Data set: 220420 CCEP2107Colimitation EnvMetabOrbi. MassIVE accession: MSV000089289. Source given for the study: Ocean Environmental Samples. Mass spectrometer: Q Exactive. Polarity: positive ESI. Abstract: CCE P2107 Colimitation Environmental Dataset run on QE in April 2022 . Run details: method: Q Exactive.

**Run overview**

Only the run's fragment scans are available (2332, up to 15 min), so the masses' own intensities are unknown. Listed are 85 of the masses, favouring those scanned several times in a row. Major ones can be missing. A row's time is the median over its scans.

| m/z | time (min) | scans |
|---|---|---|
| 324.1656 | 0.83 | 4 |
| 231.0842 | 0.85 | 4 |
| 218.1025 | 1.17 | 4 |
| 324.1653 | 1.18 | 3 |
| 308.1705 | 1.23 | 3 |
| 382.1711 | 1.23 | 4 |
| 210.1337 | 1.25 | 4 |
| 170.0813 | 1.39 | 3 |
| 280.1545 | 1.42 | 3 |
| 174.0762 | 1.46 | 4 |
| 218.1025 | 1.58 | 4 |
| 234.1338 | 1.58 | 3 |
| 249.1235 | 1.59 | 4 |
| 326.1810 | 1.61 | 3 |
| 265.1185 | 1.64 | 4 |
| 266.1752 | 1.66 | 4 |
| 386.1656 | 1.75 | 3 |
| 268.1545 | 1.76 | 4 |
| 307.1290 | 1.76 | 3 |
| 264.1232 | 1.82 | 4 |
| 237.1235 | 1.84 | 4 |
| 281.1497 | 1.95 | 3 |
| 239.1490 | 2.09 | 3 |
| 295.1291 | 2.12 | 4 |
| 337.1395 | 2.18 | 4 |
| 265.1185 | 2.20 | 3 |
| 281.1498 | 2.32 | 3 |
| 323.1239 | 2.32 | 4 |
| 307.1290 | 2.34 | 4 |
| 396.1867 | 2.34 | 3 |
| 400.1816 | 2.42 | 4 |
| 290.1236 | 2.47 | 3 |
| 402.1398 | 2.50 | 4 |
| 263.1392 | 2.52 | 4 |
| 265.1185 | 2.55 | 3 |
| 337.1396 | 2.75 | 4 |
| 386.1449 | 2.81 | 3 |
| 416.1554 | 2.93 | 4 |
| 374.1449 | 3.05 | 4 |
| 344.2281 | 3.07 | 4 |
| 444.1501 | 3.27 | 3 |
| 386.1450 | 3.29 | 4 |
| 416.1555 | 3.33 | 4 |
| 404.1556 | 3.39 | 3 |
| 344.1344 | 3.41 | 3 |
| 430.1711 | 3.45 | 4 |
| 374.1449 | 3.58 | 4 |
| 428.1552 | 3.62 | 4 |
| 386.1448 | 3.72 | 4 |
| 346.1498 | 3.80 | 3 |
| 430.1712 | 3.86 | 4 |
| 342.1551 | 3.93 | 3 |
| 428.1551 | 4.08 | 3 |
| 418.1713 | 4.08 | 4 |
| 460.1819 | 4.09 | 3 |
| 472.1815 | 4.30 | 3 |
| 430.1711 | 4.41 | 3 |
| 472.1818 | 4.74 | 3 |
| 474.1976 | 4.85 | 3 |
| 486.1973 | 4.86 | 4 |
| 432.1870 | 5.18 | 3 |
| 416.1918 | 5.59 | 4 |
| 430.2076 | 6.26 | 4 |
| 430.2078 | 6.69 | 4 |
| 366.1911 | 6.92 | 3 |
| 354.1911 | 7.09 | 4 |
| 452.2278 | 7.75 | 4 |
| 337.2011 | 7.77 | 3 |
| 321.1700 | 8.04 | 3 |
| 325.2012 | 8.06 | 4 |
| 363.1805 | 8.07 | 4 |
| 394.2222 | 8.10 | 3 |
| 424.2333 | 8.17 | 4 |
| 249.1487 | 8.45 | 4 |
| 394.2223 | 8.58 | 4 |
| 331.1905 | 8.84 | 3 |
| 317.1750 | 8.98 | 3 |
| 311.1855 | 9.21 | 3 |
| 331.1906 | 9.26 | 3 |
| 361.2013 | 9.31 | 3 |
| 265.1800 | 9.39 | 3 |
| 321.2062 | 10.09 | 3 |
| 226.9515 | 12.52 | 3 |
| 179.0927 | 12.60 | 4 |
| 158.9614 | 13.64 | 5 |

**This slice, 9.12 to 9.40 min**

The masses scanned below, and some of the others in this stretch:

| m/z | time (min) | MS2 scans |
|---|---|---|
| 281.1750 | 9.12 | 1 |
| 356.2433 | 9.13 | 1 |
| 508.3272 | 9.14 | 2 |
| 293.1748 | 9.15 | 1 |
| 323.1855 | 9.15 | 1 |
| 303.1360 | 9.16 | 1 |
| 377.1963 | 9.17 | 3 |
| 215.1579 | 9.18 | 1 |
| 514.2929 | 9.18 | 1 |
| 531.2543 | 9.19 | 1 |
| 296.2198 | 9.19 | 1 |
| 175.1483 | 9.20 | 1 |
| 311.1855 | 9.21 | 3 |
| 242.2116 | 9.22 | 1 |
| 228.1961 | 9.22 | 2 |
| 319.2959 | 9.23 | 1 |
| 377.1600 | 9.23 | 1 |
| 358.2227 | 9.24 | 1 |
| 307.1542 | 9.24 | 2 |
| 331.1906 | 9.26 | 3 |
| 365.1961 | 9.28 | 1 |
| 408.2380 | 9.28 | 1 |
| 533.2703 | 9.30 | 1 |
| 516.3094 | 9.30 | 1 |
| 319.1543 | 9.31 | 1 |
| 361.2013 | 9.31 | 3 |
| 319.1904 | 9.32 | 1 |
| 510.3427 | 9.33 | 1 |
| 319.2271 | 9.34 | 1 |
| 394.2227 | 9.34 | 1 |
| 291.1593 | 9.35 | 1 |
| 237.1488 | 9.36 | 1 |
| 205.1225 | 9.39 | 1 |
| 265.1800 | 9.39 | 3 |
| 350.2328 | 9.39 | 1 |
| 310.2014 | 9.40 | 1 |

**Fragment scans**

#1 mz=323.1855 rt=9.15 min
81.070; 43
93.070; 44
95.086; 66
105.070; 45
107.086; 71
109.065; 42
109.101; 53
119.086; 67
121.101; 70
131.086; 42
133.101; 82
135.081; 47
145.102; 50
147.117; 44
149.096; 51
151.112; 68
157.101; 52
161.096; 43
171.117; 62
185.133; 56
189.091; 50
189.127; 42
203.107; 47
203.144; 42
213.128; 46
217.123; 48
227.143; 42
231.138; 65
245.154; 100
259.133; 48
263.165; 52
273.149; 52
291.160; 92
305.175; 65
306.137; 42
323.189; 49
Composition C18H27O5+; not identified further. (p = 1.00).
Fragment ions: m/z 81.070 C6H9+; m/z 93.070 C7H9+; m/z 95.086 C7H11+; m/z 105.070 C8H9+; m/z 107.086 C8H11+; m/z 109.065 C7H9O+; m/z 109.101 C8H13+; m/z 119.086 C9H11+; m/z 121.101 C9H13+; m/z 131.086 C10H11+; m/z 133.101 C10H13+; m/z 135.081 C9H11O+; m/z 145.102 C11H13+; m/z 147.117 C11H15+; m/z 149.096 C10H13O+; m/z 151.112 C10H15O+; m/z 157.101 C12H13+; m/z 161.096 C11H13O+; m/z 171.117 C13H15+; m/z 185.133 C14H17+; m/z 189.091 C12H13O2+; m/z 189.127 C13H17O+; m/z 203.107 C13H15O2+; m/z 203.144 C14H19O+; m/z 213.128 C15H17O+; m/z 217.123 C14H17O2+; m/z 227.143 C16H19O+; m/z 231.138 C15H19O2+ loss of C3H8O3; m/z 245.154 C16H21O2+ loss of C2H6O3; m/z 259.133 C16H19O3+; m/z 263.165 C16H23O3+ loss of C2H4O2; m/z 273.149 C17H21O3+; m/z 291.160 C17H23O4+ loss of CH4O; m/z 305.175 C18H25O4+ loss of H2O; m/z 323.189 C18H27O5+ precursor

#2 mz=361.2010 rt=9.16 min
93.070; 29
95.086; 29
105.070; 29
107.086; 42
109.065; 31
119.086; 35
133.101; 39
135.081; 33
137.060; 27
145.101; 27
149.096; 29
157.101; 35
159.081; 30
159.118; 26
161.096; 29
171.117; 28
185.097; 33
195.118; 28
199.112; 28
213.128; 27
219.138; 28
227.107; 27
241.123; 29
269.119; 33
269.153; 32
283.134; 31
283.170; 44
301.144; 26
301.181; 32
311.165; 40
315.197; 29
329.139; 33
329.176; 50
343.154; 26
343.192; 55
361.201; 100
Composition C21H29O5+; not identified further. (p = 1.00).
Fragment ions: m/z 93.070 C7H9+; m/z 95.086 C7H11+; m/z 105.070 C8H9+; m/z 107.086 C8H11+; m/z 109.065 C7H9O+; m/z 119.086 C9H11+; m/z 133.101 C10H13+; m/z 135.081 C9H11O+; m/z 137.060 C8H9O2+; m/z 145.101 C11H13+; m/z 149.096 C10H13O+; m/z 157.101 C12H13+; m/z 159.081 C11H11O+; m/z 159.118 C12H15+; m/z 161.096 C11H13O+; m/z 171.117 C13H15+; m/z 185.097 C13H13O+; m/z 195.118 C15H15+; m/z 199.112 C14H15O+; m/z 213.128 C15H17O+; m/z 219.138 C14H19O2+; m/z 227.107 C15H15O2+; m/z 241.123 C16H17O2+; m/z 283.134 C18H19O3+; m/z 283.170 C19H23O2+ loss of C2H6O3; m/z 301.144 C18H21O4+ loss of C3H8O; m/z 301.181 C19H25O3+ loss of C2H4O2; m/z 311.165 C20H23O3+; m/z 329.176 C20H25O4+ loss of CH4O; m/z 343.192 C21H27O4+ loss of H2O; m/z 361.201 C21H29O5+ precursor

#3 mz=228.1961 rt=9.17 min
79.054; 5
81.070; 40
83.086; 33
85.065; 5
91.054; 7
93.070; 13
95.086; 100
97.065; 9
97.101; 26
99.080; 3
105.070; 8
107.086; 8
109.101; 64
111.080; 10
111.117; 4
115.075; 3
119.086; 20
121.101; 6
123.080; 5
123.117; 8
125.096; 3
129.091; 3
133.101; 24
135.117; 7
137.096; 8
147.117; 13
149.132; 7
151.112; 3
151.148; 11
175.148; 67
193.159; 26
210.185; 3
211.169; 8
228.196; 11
Composition C13H26NO2+; not identified further. (p = 1.00). Likely class: Fatty Acyls.
Fragment ions: m/z 79.054 C6H7+; m/z 81.070 C6H9+; m/z 83.086 C6H11+; m/z 85.065 C5H9O+; m/z 91.054 C7H7+; m/z 93.070 C7H9+; m/z 95.086 C7H11+; m/z 97.065 C6H9O+; m/z 97.101 C7H13+; m/z 105.070 C8H9+; m/z 107.086 C8H11+; m/z 109.101 C8H13+; m/z 111.080 C7H11O+; m/z 111.117 C8H15+; m/z 119.086 C9H11+; m/z 121.101 C9H13+; m/z 123.080 C8H11O+; m/z 123.117 C9H15+; m/z 133.101 C10H13+; m/z 135.117 C10H15+; m/z 147.117 C11H15+; m/z 149.132 C11H17+; m/z 151.148 C11H19+ loss of C2H7NO2; m/z 175.148 C13H19+ loss of 2 H2O + NH3; m/z 193.159 C13H21O+ loss of H2O + NH3; m/z 211.169 C13H23O2+ loss of NH3; m/z 228.196 C13H26NO2+ precursor

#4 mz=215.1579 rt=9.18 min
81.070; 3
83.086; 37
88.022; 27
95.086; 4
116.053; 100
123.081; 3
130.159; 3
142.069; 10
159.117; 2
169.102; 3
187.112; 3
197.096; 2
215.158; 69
Ion C11H23N2S+, likely [M+H]+ of C11H22N2S; structure open. (p = 0.98).
Fragment ions: m/z 83.086 C6H11+; m/z 88.022 C3H6NS+; m/z 95.086 C7H11+; m/z 116.053 C5H10NS+ loss of C6H13N; m/z 142.069 C7H12NS+ loss of C4H11N; m/z 215.158 C11H23N2S+ precursor

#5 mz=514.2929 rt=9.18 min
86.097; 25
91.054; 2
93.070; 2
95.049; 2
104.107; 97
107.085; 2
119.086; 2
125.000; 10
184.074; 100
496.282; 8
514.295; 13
[M+H]+ of LPC 18:5, C26H44NO7P (rule-based lipid annotation). Double-bond position and branching are not determined.
Fragment ions: m/z 86.097 C5H12N+; m/z 104.107 C5H14NO+; m/z 125.000 C2H6O4P+; m/z 184.074 C5H15NO4P+; m/z 496.282 C26H43NO6P+ loss of H2O; m/z 514.295 C26H45NO7P+ precursor

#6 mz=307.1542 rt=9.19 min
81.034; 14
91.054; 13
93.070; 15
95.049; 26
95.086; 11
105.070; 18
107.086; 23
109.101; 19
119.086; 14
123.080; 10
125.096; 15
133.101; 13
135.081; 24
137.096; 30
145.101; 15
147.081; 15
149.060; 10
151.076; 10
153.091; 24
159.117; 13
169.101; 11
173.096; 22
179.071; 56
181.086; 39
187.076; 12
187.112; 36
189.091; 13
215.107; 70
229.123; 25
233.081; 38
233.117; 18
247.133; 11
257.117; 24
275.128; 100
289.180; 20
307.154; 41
Ion C17H23O5+, likely [M+H]+ of C17H22O5; structure open. (p = 0.92).
Fragment ions: m/z 81.034 C5H5O+; m/z 91.054 C7H7+; m/z 93.070 C7H9+; m/z 95.049 C6H7O+; m/z 95.086 C7H11+; m/z 105.070 C8H9+; m/z 107.086 C8H11+; m/z 109.101 C8H13+; m/z 119.086 C9H11+; m/z 123.080 C8H11O+; m/z 125.096 C8H13O+; m/z 133.101 C10H13+; m/z 135.081 C9H11O+; m/z 137.096 C9H13O+; m/z 145.101 C11H13+; m/z 147.081 C10H11O+; m/z 149.060 C9H9O2+; m/z 151.076 C9H11O2+; m/z 153.091 C9H13O2+; m/z 159.117 C12H15+; m/z 169.101 C13H13+; m/z 173.096 C12H13O+; m/z 179.071 C10H11O3+; m/z 181.086 C10H13O3+; m/z 187.076 C12H11O2+; m/z 187.112 C13H15O+; m/z 189.091 C12H13O2+; m/z 215.107 C14H15O2+ loss of C3H8O3; m/z 229.123 C15H17O2+ loss of C2H6O3; m/z 233.081 C13H13O4+ loss of C4H10O; m/z 233.117 C14H17O3+ loss of C3H6O2; m/z 247.133 C15H19O3+ loss of C2H4O2; m/z 257.117 C16H17O3+; m/z 275.128 C16H19O4+ loss of CH4O; m/z 307.154 C17H23O5+ precursor

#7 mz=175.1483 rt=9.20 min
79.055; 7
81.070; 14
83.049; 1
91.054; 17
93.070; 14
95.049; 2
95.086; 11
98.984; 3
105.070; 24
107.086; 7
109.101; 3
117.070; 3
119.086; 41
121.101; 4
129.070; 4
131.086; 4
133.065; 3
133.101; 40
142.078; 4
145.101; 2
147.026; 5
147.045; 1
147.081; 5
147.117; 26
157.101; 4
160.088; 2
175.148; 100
Composition C13H19+; not identified further. Possibly formed in the source. (p = 1.00).
Fragment ions: m/z 79.055 C6H7+ loss of C7H12; m/z 81.070 C6H9+ loss of C7H10; m/z 91.054 C7H7+ loss of C6H12; m/z 93.070 C7H9+ loss of C6H10; m/z 95.086 C7H11+ loss of C6H8; m/z 105.070 C8H9+ loss of C5H10; m/z 107.086 C8H11+ loss of C5H8; m/z 109.101 C8H13+ loss of C5H6; m/z 117.070 C9H9+ loss of C4H10; m/z 119.086 C9H11+ loss of C4H8; m/z 121.101 C9H13+ loss of C4H6; m/z 131.086 C10H11+ loss of C3H8; m/z 133.101 C10H13+ loss of C3H6; m/z 147.117 C11H15+ loss of C2H4; m/z 175.148 C13H19+ precursor

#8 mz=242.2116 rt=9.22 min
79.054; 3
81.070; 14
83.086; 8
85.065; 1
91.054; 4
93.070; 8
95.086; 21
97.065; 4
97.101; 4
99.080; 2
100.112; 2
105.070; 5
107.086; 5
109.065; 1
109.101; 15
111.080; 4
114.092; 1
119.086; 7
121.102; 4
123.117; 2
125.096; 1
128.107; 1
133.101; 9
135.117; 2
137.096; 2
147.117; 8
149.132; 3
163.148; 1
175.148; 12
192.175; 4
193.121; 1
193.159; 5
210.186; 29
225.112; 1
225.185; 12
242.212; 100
Composition C14H28NO2+; not identified further. (p = 1.00).
Fragment ions: m/z 79.054 C6H7+; m/z 81.070 C6H9+; m/z 83.086 C6H11+; m/z 85.065 C5H9O+; m/z 91.054 C7H7+; m/z 93.070 C7H9+; m/z 95.086 C7H11+; m/z 97.065 C6H9O+; m/z 97.101 C7H13+; m/z 99.080 C6H11O+; m/z 100.112 C6H14N+; m/z 105.070 C8H9+; m/z 107.086 C8H11+; m/z 109.065 C7H9O+; m/z 109.101 C8H13+; m/z 111.080 C7H11O+; m/z 114.092 C6H12NO+; m/z 119.086 C9H11+; m/z 121.102 C9H13+; m/z 123.117 C9H15+; m/z 125.096 C8H13O+; m/z 128.107 C7H14NO+; m/z 133.101 C10H13+; m/z 147.117 C11H15+; m/z 149.132 C11H17+; m/z 163.148 C12H19+; m/z 175.148 C13H19+; m/z 192.175 C13H22N+; m/z 193.159 C13H21O+; m/z 210.186 C13H24NO+ loss of CH4O; m/z 225.185 C14H25O2+ loss of NH3; m/z 242.212 C14H28NO2+ precursor

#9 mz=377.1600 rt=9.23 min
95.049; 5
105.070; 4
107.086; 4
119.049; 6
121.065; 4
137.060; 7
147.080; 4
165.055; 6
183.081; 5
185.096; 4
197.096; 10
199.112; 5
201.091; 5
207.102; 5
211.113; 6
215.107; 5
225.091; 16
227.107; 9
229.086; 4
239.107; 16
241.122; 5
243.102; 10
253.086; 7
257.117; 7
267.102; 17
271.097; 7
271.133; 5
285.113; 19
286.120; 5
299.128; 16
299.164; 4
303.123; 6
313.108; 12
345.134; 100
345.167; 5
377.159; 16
Composition C20H25O7+; not identified further. (p = 0.98).
Fragment ions: m/z 95.049 C6H7O+; m/z 107.086 C8H11+; m/z 119.049 C8H7O+; m/z 137.060 C8H9O2+; m/z 147.080 C10H11O+; m/z 165.055 C9H9O3+; m/z 183.081 C13H11O+; m/z 197.096 C14H13O+; m/z 199.112 C14H15O+; m/z 201.091 C13H13O2+; m/z 207.102 C12H15O3+; m/z 211.113 C15H15O+; m/z 215.107 C14H15O2+; m/z 225.091 C15H13O2+; m/z 227.107 C15H15O2+; m/z 229.086 C14H13O3+; m/z 239.107 C16H15O2+; m/z 241.122 C16H17O2+; m/z 243.102 C15H15O3+; m/z 257.117 C16H17O3+; m/z 267.102 C17H15O3+; m/z 271.097 C16H15O4+; m/z 271.133 C17H19O3+; m/z 285.113 C17H17O4+ loss of C3H8O3; m/z 299.128 C18H19O4+ loss of C2H6O3; m/z 299.164 C19H23O3+ loss of CH2O4; m/z 303.123 C17H19O5+ loss of C3H6O2; m/z 313.108 C18H17O5+; m/z 345.134 C19H21O6+ loss of CH4O; m/z 377.159 C20H25O7+ precursor

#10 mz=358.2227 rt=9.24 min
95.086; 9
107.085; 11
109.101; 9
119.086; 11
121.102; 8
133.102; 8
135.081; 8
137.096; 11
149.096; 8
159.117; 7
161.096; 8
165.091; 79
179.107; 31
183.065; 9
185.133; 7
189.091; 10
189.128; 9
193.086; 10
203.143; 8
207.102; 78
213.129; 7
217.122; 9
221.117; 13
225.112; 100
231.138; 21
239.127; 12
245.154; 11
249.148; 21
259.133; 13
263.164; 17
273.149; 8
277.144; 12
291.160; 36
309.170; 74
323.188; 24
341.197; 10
Ion C18H32NO6+, likely [M+NH4]+ of C18H28O6; structure open. (p = 0.96).
Fragment ions: m/z 95.086 C7H11+; m/z 107.085 C8H11+; m/z 109.101 C8H13+; m/z 119.086 C9H11+; m/z 121.102 C9H13+; m/z 133.102 C10H13+; m/z 135.081 C9H11O+; m/z 137.096 C9H13O+; m/z 149.096 C10H13O+; m/z 159.117 C12H15+; m/z 161.096 C11H13O+; m/z 165.091 C10H13O2+; m/z 179.107 C11H15O2+; m/z 183.065 C9H11O4+; m/z 185.133 C14H17+; m/z 189.091 C12H13O2+; m/z 189.128 C13H17O+; m/z 193.086 C11H13O3+; m/z 225.112 C12H17O4+; m/z 231.138 C15H19O2+; m/z 239.127 C13H19O4+; m/z 245.154 C16H21O2+; m/z 249.148 C15H21O3+; m/z 259.133 C16H19O3+; m/z 263.164 C16H23O3+; m/z 273.149 C17H21O3+; m/z 277.144 C16H21O4+; m/z 291.160 C17H23O4+; m/z 309.170 C17H25O5+; m/z 341.197 C18H29O6+ loss of NH3

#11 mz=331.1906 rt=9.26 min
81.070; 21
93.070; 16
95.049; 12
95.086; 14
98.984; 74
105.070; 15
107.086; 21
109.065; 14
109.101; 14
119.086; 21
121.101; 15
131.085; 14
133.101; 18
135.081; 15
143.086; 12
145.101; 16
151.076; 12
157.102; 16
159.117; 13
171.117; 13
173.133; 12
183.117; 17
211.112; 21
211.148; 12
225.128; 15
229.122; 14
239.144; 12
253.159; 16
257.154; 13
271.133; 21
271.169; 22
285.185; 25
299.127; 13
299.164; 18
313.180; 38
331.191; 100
Composition C20H27O4+; not identified further. (p = 1.00).
Fragment ions: m/z 81.070 C6H9+; m/z 93.070 C7H9+; m/z 95.049 C6H7O+; m/z 95.086 C7H11+; m/z 105.070 C8H9+; m/z 107.086 C8H11+; m/z 109.065 C7H9O+; m/z 109.101 C8H13+; m/z 119.086 C9H11+; m/z 121.101 C9H13+; m/z 131.085 C10H11+; m/z 133.101 C10H13+; m/z 135.081 C9H11O+; m/z 143.086 C11H11+; m/z 145.101 C11H13+; m/z 151.076 C9H11O2+; m/z 157.102 C12H13+; m/z 159.117 C12H15+; m/z 171.117 C13H15+; m/z 173.133 C13H17+; m/z 183.117 C14H15+; m/z 211.112 C15H15O+; m/z 211.148 C16H19+; m/z 225.128 C16H17O+; m/z 229.122 C15H17O2+; m/z 239.144 C17H19O+ loss of C3H8O3; m/z 253.159 C18H21O+ loss of C2H6O3; m/z 257.154 C17H21O2+ loss of C3H6O2; m/z 271.133 C17H19O3+ loss of C3H8O; m/z 271.169 C18H23O2+ loss of C2H4O2; m/z 285.185 C19H25O2+ loss of CH2O2; m/z 299.164 C19H23O3+ loss of CH4O; m/z 313.180 C20H25O3+ loss of H2O; m/z 331.191 C20H27O4+ precursor

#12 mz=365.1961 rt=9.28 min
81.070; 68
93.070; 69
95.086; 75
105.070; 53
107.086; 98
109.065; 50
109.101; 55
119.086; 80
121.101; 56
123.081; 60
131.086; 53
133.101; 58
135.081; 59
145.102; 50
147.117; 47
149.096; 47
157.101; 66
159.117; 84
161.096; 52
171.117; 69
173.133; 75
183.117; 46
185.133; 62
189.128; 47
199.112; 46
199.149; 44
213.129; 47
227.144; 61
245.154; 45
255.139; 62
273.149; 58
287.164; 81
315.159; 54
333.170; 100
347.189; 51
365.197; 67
Composition C20H29O6+; not identified further. (p = 1.00).
Fragment ions: m/z 81.070 C6H9+; m/z 93.070 C7H9+; m/z 95.086 C7H11+; m/z 105.070 C8H9+; m/z 107.086 C8H11+; m/z 109.065 C7H9O+; m/z 109.101 C8H13+; m/z 119.086 C9H11+; m/z 121.101 C9H13+; m/z 123.081 C8H11O+; m/z 131.086 C10H11+; m/z 133.101 C10H13+; m/z 135.081 C9H11O+; m/z 145.102 C11H13+; m/z 147.117 C11H15+; m/z 149.096 C10H13O+; m/z 157.101 C12H13+; m/z 159.117 C12H15+; m/z 161.096 C11H13O+; m/z 171.117 C13H15+; m/z 173.133 C13H17+; m/z 183.117 C14H15+; m/z 185.133 C14H17+; m/z 189.128 C13H17O+; m/z 199.112 C14H15O+; m/z 199.149 C15H19+; m/z 213.129 C15H17O+; m/z 227.144 C16H19O+; m/z 245.154 C16H21O2+; m/z 255.139 C17H19O2+; m/z 273.149 C17H21O3+ loss of C3H8O3; m/z 287.164 C18H23O3+ loss of C2H6O3; m/z 315.159 C19H23O4+; m/z 333.170 C19H25O5+ loss of CH4O; m/z 365.197 C20H29O6+ precursor

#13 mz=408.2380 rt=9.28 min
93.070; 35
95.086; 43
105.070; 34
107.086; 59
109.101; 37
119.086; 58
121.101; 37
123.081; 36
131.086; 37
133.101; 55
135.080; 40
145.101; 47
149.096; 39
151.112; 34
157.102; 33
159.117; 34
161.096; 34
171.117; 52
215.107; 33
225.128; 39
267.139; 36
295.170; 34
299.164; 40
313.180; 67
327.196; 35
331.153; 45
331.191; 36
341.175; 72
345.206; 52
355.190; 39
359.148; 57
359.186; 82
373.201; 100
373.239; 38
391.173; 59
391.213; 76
Ion C22H34NO6+, likely [M+NH4]+ of C22H30O6; structure open. (p = 0.96).
Fragment ions: m/z 93.070 C7H9+; m/z 95.086 C7H11+; m/z 105.070 C8H9+; m/z 107.086 C8H11+; m/z 109.101 C8H13+; m/z 119.086 C9H11+; m/z 121.101 C9H13+; m/z 123.081 C8H11O+; m/z 131.086 C10H11+; m/z 133.101 C10H13+; m/z 135.080 C9H11O+; m/z 145.101 C11H13+; m/z 149.096 C10H13O+; m/z 151.112 C10H15O+; m/z 157.102 C12H13+; m/z 159.117 C12H15+; m/z 161.096 C11H13O+; m/z 171.117 C13H15+; m/z 215.107 C14H15O2+; m/z 295.170 C20H23O2+; m/z 299.164 C19H23O3+; m/z 313.180 C20H25O3+; m/z 327.196 C21H27O3+; m/z 331.153 C19H23O5+; m/z 331.191 C20H27O4+ loss of C2H7NO2; m/z 341.175 C21H25O4+; m/z 345.206 C21H29O4+ loss of CH5NO2; m/z 355.190 C22H27O4+ loss of 2 H2O + NH3; m/z 359.186 C21H27O5+; m/z 373.201 C22H29O5+ loss of H2O + NH3; m/z 391.213 C22H31O6+ loss of NH3

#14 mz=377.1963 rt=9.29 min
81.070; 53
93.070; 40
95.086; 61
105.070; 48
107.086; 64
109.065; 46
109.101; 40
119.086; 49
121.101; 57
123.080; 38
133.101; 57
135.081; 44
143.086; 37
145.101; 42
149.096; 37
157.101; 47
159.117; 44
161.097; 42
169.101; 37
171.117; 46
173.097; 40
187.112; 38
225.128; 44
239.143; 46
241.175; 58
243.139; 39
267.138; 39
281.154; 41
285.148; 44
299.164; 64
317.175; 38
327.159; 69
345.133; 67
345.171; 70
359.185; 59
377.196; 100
Ion C21H29O6+, likely [M+H]+ of C21H28O6; structure open. (p = 0.85).
Fragment ions: m/z 81.070 C6H9+; m/z 93.070 C7H9+; m/z 95.086 C7H11+; m/z 105.070 C8H9+; m/z 107.086 C8H11+; m/z 109.065 C7H9O+; m/z 109.101 C8H13+; m/z 119.086 C9H11+; m/z 121.101 C9H13+; m/z 123.080 C8H11O+; m/z 133.101 C10H13+; m/z 135.081 C9H11O+; m/z 143.086 C11H11+; m/z 145.101 C11H13+; m/z 149.096 C10H13O+; m/z 157.101 C12H13+; m/z 159.117 C12H15+; m/z 161.097 C11H13O+; m/z 169.101 C13H13+; m/z 171.117 C13H15+; m/z 173.097 C12H13O+; m/z 187.112 C13H15O+; m/z 225.128 C16H17O+; m/z 239.143 C17H19O+; m/z 243.139 C16H19O2+; m/z 267.138 C18H19O2+; m/z 281.154 C19H21O2+; m/z 285.148 C18H21O3+ loss of C3H8O3; m/z 299.164 C19H23O3+ loss of C2H6O3; m/z 317.175 C19H25O4+ loss of C2H4O2; m/z 327.159 C20H23O4+; m/z 345.171 C20H25O5+ loss of CH4O; m/z 359.185 C21H27O5+ loss of H2O; m/z 377.196 C21H29O6+ precursor

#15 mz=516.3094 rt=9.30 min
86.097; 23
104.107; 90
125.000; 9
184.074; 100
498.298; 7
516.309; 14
Lipid: LPC 18:4 (C26H46NO7P, [M+H]+).
Fragment ions: m/z 86.097 C5H12N+; m/z 104.107 C5H14NO+; m/z 125.000 C2H6O4P+; m/z 184.074 C5H15NO4P+; m/z 498.298 C26H45NO6P+ loss of H2O; m/z 516.309 C26H47NO7P+ precursor

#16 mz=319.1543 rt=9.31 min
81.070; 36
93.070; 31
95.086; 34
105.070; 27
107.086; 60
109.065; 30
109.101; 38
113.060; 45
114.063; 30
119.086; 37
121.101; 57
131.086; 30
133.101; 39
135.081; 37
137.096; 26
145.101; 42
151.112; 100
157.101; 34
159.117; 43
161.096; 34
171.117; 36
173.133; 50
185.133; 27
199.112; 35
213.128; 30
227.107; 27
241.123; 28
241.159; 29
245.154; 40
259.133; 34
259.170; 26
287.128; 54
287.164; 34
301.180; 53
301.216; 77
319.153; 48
Composition C18H23O5+; not identified further. Possibly formed in the source. (p = 0.90).
Fragment ions: m/z 81.070 C6H9+; m/z 93.070 C7H9+; m/z 95.086 C7H11+; m/z 105.070 C8H9+; m/z 107.086 C8H11+; m/z 109.065 C7H9O+; m/z 109.101 C8H13+; m/z 113.060 C6H9O2+; m/z 119.086 C9H11+; m/z 121.101 C9H13+; m/z 131.086 C10H11+; m/z 133.101 C10H13+; m/z 135.081 C9H11O+; m/z 137.096 C9H13O+; m/z 145.101 C11H13+; m/z 151.112 C10H15O+; m/z 157.101 C12H13+; m/z 159.117 C12H15+; m/z 161.096 C11H13O+; m/z 171.117 C13H15+; m/z 173.133 C13H17+; m/z 185.133 C14H17+; m/z 199.112 C14H15O+; m/z 213.128 C15H17O+; m/z 227.107 C15H15O2+ loss of C3H8O3; m/z 241.123 C16H17O2+ loss of C2H6O3; m/z 241.159 C17H21O+ loss of CH2O4; m/z 245.154 C16H21O2+ loss of C2H2O3; m/z 259.133 C16H19O3+ loss of C2H4O2; m/z 287.128 C17H19O4+ loss of CH4O; m/z 319.153 C18H23O5+ precursor

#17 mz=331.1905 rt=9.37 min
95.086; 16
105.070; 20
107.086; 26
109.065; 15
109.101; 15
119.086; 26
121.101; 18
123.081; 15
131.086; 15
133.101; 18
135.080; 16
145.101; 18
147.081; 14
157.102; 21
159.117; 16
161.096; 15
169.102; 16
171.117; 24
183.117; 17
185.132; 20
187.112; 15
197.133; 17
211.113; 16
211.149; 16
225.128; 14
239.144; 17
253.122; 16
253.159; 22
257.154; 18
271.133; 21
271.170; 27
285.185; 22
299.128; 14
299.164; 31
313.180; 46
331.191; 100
Composition C20H27O4+; not identified further. (p = 1.00).
Fragment ions: m/z 95.086 C7H11+; m/z 105.070 C8H9+; m/z 107.086 C8H11+; m/z 109.065 C7H9O+; m/z 109.101 C8H13+; m/z 119.086 C9H11+; m/z 121.101 C9H13+; m/z 123.081 C8H11O+; m/z 131.086 C10H11+; m/z 133.101 C10H13+; m/z 135.080 C9H11O+; m/z 145.101 C11H13+; m/z 147.081 C10H11O+; m/z 157.102 C12H13+; m/z 159.117 C12H15+; m/z 161.096 C11H13O+; m/z 169.102 C13H13+; m/z 171.117 C13H15+; m/z 183.117 C14H15+; m/z 185.132 C14H17+; m/z 187.112 C13H15O+; m/z 197.133 C15H17+; m/z 211.113 C15H15O+; m/z 211.149 C16H19+; m/z 225.128 C16H17O+; m/z 239.144 C17H19O+ loss of C3H8O3; m/z 253.159 C18H21O+ loss of C2H6O3; m/z 257.154 C17H21O2+ loss of C3H6O2; m/z 271.133 C17H19O3+ loss of C3H8O; m/z 271.170 C18H23O2+ loss of C2H4O2; m/z 285.185 C19H25O2+ loss of CH2O2; m/z 299.164 C19H23O3+ loss of CH4O; m/z 313.180 C20H25O3+ loss of H2O; m/z 331.191 C20H27O4+ precursor

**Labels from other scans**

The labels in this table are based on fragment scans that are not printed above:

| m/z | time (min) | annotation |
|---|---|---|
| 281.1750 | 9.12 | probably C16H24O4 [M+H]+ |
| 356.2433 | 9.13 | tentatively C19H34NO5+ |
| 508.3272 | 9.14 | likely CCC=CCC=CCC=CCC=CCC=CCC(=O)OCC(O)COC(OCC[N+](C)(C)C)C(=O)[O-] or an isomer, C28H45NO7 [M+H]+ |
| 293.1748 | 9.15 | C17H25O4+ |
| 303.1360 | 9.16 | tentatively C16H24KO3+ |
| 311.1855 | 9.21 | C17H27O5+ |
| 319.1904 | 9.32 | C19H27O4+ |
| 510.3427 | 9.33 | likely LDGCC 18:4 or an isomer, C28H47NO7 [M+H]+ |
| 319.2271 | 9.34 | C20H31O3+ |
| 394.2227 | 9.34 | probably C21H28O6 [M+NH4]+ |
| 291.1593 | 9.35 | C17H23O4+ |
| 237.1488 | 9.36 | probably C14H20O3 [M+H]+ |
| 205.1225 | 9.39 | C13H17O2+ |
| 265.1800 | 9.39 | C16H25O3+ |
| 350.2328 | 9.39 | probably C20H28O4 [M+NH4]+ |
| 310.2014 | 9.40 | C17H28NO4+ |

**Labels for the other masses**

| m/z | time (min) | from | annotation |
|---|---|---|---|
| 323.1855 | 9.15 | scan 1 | C18H27O5+ |
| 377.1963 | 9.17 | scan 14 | probably C21H28O6 [M+H]+ |
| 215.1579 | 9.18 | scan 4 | probably C11H22N2S [M+H]+ |
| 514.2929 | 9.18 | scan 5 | LPC 18:5, C26H44NO7P [M+H]+ |
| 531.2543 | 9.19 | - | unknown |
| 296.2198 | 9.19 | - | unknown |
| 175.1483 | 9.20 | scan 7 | C13H19+ |
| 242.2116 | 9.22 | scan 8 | C14H28NO2+ |
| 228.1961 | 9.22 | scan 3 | C13H26NO2+ |
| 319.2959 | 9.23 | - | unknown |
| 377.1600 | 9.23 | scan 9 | C20H25O7+ |
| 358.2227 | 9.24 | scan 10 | probably C18H28O6 [M+NH4]+ |
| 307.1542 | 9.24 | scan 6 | probably C17H22O5 [M+H]+ |
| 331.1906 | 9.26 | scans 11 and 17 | C20H27O4+ |
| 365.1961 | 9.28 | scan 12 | C20H29O6+ |
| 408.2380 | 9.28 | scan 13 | probably C22H30O6 [M+NH4]+ |
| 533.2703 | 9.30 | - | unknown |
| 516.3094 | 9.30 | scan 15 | LPC 18:4, C26H46NO7P [M+H]+ |
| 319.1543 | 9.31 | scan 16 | probably C18H23O5+ |
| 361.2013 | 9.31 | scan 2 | C21H29O5+ |